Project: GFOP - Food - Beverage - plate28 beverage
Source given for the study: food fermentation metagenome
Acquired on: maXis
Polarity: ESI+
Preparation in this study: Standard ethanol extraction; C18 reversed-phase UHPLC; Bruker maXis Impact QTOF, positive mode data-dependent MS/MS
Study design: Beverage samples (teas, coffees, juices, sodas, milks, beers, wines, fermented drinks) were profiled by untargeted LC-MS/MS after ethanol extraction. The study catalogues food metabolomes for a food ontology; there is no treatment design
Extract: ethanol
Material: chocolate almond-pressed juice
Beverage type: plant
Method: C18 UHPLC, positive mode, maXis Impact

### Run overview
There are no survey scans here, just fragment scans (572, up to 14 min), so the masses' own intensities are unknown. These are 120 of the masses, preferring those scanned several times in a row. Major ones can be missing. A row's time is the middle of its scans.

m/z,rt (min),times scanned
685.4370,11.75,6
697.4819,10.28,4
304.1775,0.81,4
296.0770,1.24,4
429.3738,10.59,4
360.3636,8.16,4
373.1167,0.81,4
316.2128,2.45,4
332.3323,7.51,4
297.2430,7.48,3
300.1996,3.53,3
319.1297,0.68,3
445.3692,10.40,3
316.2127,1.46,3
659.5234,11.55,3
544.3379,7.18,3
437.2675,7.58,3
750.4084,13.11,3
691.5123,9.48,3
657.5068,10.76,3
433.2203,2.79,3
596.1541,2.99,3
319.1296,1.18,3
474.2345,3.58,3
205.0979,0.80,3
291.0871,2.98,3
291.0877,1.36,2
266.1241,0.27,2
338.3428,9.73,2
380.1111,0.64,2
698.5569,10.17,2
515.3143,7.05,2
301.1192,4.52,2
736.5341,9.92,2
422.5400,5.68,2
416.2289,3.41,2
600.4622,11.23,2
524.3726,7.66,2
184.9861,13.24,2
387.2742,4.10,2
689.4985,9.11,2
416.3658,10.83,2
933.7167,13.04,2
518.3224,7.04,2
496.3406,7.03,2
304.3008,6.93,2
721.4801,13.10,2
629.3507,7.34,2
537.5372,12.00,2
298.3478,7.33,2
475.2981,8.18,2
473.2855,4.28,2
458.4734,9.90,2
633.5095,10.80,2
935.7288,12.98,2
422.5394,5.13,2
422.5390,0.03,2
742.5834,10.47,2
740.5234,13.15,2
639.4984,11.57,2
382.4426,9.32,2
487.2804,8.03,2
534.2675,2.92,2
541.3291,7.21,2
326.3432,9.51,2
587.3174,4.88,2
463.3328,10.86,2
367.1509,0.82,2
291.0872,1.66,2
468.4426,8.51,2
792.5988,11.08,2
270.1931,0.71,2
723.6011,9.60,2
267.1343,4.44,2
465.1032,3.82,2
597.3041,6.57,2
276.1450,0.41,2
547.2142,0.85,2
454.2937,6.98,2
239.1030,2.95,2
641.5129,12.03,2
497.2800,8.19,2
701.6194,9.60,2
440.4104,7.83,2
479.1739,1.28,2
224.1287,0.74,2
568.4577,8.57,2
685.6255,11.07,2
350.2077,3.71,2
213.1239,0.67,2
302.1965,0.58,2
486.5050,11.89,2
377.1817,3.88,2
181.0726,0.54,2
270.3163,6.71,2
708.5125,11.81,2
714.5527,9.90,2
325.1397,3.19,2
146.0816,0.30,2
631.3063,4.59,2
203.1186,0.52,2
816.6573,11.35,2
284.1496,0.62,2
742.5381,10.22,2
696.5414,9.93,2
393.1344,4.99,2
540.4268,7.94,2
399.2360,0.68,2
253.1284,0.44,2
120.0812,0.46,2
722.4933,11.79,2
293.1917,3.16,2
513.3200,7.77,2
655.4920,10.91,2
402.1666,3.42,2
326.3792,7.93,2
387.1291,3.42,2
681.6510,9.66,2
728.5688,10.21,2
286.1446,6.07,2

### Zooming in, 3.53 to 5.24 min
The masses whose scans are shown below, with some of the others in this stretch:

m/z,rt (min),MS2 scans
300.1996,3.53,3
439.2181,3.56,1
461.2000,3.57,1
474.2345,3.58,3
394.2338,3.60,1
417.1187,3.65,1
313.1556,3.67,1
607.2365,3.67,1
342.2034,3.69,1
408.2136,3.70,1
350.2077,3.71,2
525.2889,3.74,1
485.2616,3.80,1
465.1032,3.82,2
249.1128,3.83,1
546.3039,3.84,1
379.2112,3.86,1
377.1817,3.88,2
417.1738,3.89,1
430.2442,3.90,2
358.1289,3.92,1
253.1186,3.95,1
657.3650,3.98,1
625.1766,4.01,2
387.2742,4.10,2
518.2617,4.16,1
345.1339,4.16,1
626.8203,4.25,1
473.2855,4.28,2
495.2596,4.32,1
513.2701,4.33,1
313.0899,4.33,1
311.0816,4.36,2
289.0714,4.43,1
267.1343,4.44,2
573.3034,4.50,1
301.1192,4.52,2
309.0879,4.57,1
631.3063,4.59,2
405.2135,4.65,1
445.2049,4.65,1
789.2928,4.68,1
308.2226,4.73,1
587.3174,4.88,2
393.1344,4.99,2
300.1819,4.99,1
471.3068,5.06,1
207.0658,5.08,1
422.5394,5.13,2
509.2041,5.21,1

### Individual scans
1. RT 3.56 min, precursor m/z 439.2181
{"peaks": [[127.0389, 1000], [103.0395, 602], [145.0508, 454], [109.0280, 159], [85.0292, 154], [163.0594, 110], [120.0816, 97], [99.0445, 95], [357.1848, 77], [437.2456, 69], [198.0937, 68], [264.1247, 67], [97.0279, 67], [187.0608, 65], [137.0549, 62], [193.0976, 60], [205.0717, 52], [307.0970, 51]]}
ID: Likely formula C19H34O11 ([M+H]+, ion C19H35O11+). (p = 0.70) Likely class: Saccharolipids.

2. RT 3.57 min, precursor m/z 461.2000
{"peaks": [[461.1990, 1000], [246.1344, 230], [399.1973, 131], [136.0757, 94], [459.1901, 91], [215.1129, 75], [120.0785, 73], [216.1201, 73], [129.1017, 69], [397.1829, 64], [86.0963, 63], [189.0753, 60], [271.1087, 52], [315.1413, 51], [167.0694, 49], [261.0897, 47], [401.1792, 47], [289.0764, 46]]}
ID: Comes out with scan 1, and the two masses fit one molecule, C19H34O11, as [M+H]+ there and [M+Na]+ here. Going by this scan only: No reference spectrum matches. No formula scored well. Precursor loses C2H4O2 to 401.1792, CH2O2 + H2O to 397.1829, C6H10O4 to 315.1413. By mass alone: 86.0963 C5H12N+. Possible markers: 86.0963 (leucine or isoleucine immonium).

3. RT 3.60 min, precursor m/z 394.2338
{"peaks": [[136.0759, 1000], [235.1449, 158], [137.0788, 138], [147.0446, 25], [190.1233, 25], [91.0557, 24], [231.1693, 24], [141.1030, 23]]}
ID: Likely formula C20H31N3O5 ([M+H]+, ion C20H32N3O5+). (p = 0.97).
Possible structures for C20H31N3O5 [M+H]+ (probability):
- 8% Tyr-Val-Ile, CCC(C)C(NC(=O)C(NC(=O)C(N)Cc1ccc(O)cc1)C(C)C)C(=O)O
- 7% Tyr-Val-Leu, CC(C)CC(NC(=O)C(NC(=O)C(N)Cc1ccc(O)cc1)C(C)C)C(=O)O
- 85% other

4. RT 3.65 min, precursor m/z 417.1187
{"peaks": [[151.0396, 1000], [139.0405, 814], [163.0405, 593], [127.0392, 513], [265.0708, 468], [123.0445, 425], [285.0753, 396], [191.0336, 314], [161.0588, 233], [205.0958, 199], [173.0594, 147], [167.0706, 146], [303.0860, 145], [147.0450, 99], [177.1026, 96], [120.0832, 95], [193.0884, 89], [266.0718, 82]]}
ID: Best ion formula, uncertain: C21H21O9+. (p = 0.66)

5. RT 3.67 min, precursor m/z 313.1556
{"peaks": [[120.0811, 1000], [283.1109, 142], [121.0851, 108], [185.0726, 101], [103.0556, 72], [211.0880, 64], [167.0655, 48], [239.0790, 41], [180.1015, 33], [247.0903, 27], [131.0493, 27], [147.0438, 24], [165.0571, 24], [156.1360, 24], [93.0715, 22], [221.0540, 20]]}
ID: Best ion formula, uncertain: C18H21N2O3+. The call may need more than this one scan. (p = 0.62).
Possible structures for C18H20N2O3 [M+H]+ (probability):
- 48% Phe-Phe, NC(Cc1ccccc1)C(=O)NC(Cc1ccccc1)C(=O)O
- 52% other

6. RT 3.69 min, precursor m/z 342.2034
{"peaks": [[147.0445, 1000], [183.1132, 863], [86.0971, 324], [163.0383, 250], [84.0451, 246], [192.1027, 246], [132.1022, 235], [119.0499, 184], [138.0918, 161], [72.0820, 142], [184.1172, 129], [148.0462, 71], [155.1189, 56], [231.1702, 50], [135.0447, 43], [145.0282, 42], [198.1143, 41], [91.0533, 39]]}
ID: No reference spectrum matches. No formula scored well. By mass alone: 155.1189 C8H15N2O+, 138.0918 C8H12NO+, 132.1022 C6H14NO2+, 86.0971 C5H12N+, 84.0451 C4H6NO+. Possible markers: 86.0971 (leucine or isoleucine immonium), 84.0451 (glutamate or glutamine fragment).

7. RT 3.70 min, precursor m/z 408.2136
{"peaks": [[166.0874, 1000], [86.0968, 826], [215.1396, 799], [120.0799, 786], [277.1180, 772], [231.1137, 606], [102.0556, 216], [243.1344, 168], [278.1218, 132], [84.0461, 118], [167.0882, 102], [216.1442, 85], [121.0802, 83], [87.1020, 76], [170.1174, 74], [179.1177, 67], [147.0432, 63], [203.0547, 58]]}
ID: Tentatively Ile-Glu-Phe, CCC(C)C(N)C(=O)NC(CCC(=O)O)C(=O)NC(Cc1ccccc1)C(=O)O or a related isomer (C20H29N3O6, [M+H]+). (p = 0.52).
Possible structures for C20H29N3O6 [M+H]+ (probability):
- 34% Ile-Glu-Phe, CCC(C)C(N)C(=O)NC(CCC(=O)O)C(=O)NC(Cc1ccccc1)C(=O)O
- 9% Leu-Glu-Phe, CC(C)CC(N)C(=O)NC(CCC(=O)O)C(=O)NC(Cc1ccccc1)C(=O)O
- 4% Glu-Ile-Phe, CCC(C)C(NC(=O)C(N)CCC(=O)O)C(=O)NC(Cc1ccccc1)C(=O)O
- 53% other

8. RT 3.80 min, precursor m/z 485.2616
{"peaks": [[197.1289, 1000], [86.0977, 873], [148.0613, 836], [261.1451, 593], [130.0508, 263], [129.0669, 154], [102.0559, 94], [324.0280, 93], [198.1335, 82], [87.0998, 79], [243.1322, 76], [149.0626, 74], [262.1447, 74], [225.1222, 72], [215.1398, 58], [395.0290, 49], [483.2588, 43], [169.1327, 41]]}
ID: Composition C22H37N4O8+; not identified further. (p = 0.98) Likely class: Polypeptides.

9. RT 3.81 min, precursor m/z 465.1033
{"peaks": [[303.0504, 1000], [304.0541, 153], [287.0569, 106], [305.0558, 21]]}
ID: Composition C21H21O12+; not identified further. (p = 1.00) Likely class: Flavonoids.

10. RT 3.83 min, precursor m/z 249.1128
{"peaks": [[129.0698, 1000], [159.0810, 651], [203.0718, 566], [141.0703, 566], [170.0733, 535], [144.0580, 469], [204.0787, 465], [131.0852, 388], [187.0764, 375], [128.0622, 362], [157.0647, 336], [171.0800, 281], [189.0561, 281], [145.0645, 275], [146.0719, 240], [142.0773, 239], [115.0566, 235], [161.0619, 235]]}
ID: Composition C14H17O4+; not identified further. (p = 1.00)

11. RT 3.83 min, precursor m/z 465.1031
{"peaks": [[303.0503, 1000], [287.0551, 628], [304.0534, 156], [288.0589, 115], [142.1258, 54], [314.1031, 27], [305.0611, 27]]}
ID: Composition C21H21O12+; not identified further. (p = 1.00) Likely class: Flavonoids.

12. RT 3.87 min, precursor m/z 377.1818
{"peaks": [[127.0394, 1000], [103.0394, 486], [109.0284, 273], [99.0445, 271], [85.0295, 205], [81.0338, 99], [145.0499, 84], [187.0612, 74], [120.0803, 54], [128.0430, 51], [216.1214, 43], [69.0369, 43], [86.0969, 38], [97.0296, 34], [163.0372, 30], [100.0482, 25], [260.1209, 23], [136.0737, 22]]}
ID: Composition C17H29O9+; not identified further. (p = 0.93).
Possible structures for C17H30O10 [M+H-H2O]+ (probability):
- 11% CCCC(C)OC1OC(COC(=O)CC(C)(O)CC(=O)O)C(O)C(O)C1O
- 89% other

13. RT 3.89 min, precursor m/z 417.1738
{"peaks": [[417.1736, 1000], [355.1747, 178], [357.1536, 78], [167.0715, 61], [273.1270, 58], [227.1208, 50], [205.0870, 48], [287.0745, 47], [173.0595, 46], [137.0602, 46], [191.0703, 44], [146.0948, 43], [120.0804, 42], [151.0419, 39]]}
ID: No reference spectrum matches. No formula scored well. Precursor loses C2H4O2 to 357.1536. By mass alone: 167.0715 C9H11O3+, 120.0804 C8H10N+. Possible markers: 120.0804 (phenylalanine immonium).

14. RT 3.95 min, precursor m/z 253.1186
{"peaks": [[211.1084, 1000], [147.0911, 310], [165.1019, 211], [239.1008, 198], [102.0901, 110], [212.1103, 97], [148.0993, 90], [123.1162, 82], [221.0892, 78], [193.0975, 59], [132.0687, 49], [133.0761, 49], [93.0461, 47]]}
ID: Best ion formula, uncertain: C12H17N2O4+. The call may need more than this one scan. (p = 0.63)

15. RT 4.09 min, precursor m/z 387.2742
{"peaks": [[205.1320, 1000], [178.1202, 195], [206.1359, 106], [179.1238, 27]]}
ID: Composition C20H36N4NaO2+; not identified further. (p = 0.98)

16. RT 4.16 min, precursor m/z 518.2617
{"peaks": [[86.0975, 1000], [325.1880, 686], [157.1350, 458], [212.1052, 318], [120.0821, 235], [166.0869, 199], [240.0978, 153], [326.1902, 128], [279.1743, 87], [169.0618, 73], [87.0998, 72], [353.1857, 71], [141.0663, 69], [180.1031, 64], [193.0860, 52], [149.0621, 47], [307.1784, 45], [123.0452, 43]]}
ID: Likely formula C25H35N5O7 ([M+H]+, ion C25H36N5O7+). (p = 0.88) Likely class: Polypeptides.

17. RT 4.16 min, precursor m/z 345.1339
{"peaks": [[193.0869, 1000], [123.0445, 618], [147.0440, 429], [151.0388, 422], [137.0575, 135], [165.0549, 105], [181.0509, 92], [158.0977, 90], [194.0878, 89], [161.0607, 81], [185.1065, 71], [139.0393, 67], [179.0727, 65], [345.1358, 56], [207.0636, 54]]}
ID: Likely formula C19H20O6 ([M+H]+, ion C19H21O6+). (p = 0.81)

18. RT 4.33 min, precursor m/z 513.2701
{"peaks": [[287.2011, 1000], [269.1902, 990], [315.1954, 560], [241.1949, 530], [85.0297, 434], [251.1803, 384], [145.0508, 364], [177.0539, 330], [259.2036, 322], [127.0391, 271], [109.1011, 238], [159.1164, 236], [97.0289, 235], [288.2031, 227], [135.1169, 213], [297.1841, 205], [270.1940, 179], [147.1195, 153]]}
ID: Likely formula C26H40O10 ([M+H]+, ion C26H41O10+). (p = 0.86)

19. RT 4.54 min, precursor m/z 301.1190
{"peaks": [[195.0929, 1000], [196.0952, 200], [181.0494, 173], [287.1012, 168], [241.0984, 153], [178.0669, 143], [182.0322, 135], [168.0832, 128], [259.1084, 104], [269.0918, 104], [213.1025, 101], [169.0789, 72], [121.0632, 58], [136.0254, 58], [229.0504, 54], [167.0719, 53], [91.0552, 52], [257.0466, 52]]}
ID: Likely formula C16H16N2O4 ([M+H]+, ion C16H17N2O4+). (p = 0.98). Likely class: Carboxylic acids and derivatives.
Possible structures for C16H16N2O4 [M+H]+ (probability):
- 22% COC(=O)c1ccc(NC(Cc2ccccc2)C(=O)O)cn1 (in silico)
- 78% other

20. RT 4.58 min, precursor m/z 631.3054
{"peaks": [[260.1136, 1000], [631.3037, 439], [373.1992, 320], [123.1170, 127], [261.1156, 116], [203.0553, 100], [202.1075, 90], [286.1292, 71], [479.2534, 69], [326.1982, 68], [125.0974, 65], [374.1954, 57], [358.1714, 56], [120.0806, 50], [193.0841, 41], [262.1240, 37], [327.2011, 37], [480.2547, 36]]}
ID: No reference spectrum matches. Candidate ion formulas, none certain: C24H47N4O15+ 0.17. By mass alone: 123.1170 C9H15+, 120.0806 C8H10N+.

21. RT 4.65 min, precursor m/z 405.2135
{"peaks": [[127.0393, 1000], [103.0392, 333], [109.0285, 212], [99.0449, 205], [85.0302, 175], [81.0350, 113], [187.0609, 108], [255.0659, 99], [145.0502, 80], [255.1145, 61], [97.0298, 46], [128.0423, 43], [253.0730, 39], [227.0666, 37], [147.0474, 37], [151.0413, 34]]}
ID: Best ion formula, uncertain: C19H33O9+. (p = 0.73)

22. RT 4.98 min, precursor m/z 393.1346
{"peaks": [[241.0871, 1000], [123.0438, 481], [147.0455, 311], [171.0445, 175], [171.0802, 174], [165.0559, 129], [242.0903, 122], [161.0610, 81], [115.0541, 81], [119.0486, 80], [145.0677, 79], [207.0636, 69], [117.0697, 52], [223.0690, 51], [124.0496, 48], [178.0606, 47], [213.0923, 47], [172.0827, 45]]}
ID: Likely formula C23H20O6 ([M+H]+, ion C23H21O6+). (p = 0.98).
Possible structures for C23H20O6 [M+H]+ (probability):
- 17% Oc1ccc(C2Oc3c(C=Cc4ccccc4)c(O)cc(O)c3CC2O)cc1O (in silico)
- 83% other

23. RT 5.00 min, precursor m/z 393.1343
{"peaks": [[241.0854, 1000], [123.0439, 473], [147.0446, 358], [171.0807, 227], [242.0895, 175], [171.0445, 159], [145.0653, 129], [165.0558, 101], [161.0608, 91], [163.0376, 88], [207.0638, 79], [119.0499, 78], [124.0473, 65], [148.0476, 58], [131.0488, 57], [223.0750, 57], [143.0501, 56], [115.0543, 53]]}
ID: Likely formula C23H20O6 ([M+H]+, ion C23H21O6+). (p = 0.98).
Possible structures for C23H20O6 [M+H]+ (probability):
- 17% Oc1ccc(C2Oc3c(C=Cc4ccccc4)c(O)cc(O)c3CC2O)cc1O (in silico)
- 83% other

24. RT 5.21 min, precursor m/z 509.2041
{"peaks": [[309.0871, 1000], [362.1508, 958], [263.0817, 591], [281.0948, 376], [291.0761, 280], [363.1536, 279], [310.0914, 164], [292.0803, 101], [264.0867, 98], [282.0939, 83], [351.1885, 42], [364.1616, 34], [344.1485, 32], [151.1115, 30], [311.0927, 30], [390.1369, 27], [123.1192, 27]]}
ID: Likely formula C26H28N4O7 ([M+H]+, ion C26H29N4O7+). (p = 0.82).
Possible structures for C26H28N4O7 [M+H]+ (probability):
- 11% CC(C)C(NC(=O)CN1C(=O)c2ccccc2N2C(=O)c3ccccc3C12)C(=O)NC(C(=O)O)C(C)O (in silico)
- 3% CC(C)C(NC(=O)c1cc2c([nH]c3ccccc32)c(-c2ccc(CO)o2)n1)C(=O)NC(C(=O)O)C(C)O (in silico)
- 86% other

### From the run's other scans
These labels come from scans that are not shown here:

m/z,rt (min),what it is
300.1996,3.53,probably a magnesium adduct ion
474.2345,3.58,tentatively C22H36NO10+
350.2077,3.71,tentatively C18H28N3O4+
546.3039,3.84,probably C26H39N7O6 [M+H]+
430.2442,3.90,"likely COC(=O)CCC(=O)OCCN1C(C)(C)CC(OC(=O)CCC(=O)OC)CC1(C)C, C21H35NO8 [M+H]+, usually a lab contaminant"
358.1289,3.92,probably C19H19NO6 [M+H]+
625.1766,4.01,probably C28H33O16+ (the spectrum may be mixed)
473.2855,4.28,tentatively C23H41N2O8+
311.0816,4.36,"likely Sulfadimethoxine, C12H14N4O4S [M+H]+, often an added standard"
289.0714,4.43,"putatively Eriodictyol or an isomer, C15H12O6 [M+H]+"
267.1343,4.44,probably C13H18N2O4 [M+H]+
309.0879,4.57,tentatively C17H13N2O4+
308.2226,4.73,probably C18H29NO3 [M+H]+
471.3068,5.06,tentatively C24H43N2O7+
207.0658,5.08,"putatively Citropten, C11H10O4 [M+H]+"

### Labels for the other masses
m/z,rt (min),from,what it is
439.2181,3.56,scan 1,probably C19H34O11 [M+H]+
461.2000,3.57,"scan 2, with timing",probably [M+Na]+ of the molecule that gives 439.2181 (C19H34O11)
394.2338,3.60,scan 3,probably C20H31N3O5 [M+H]+
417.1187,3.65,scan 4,tentatively C21H21O9+
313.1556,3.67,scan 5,tentatively C18H21N2O3+
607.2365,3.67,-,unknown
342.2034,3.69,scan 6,unknown
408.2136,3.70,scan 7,"tentatively Ile-Glu-Phe or an isomer, C20H29N3O6 [M+H]+"
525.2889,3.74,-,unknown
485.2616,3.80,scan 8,C22H37N4O8+
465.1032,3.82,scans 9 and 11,C21H21O12+
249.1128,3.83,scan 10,C14H17O4+
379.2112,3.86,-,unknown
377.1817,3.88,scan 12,C17H29O9+
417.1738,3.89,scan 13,unknown
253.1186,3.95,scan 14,tentatively C12H17N2O4+
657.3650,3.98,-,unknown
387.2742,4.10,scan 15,C20H36N4NaO2+
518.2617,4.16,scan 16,probably C25H35N5O7 [M+H]+
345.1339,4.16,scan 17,probably C19H20O6 [M+H]+
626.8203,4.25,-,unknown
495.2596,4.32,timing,probably [M+H-H2O]+ of the molecule that gives 513.2701 (C26H40O10)
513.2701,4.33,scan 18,probably C26H40O10 [M+H]+
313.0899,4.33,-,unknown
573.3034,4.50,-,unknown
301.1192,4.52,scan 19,probably C16H16N2O4 [M+H]+
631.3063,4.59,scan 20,unknown
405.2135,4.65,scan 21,tentatively C19H33O9+
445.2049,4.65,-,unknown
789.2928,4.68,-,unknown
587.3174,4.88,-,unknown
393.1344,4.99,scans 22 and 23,probably C23H20O6 [M+H]+
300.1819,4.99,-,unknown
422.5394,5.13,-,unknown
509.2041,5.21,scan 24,probably C26H28N4O7 [M+H]+

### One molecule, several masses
- At 3.56 min, 2 masses probably come from one molecule, C19H34O11: 439.2181 [M+H]+ and 461.2000 [M+Na]+.
- At 4.33 min, 2 masses probably come from one molecule, C26H40O10: 513.2701 [M+H]+ and 495.2596 [M+H-H2O]+.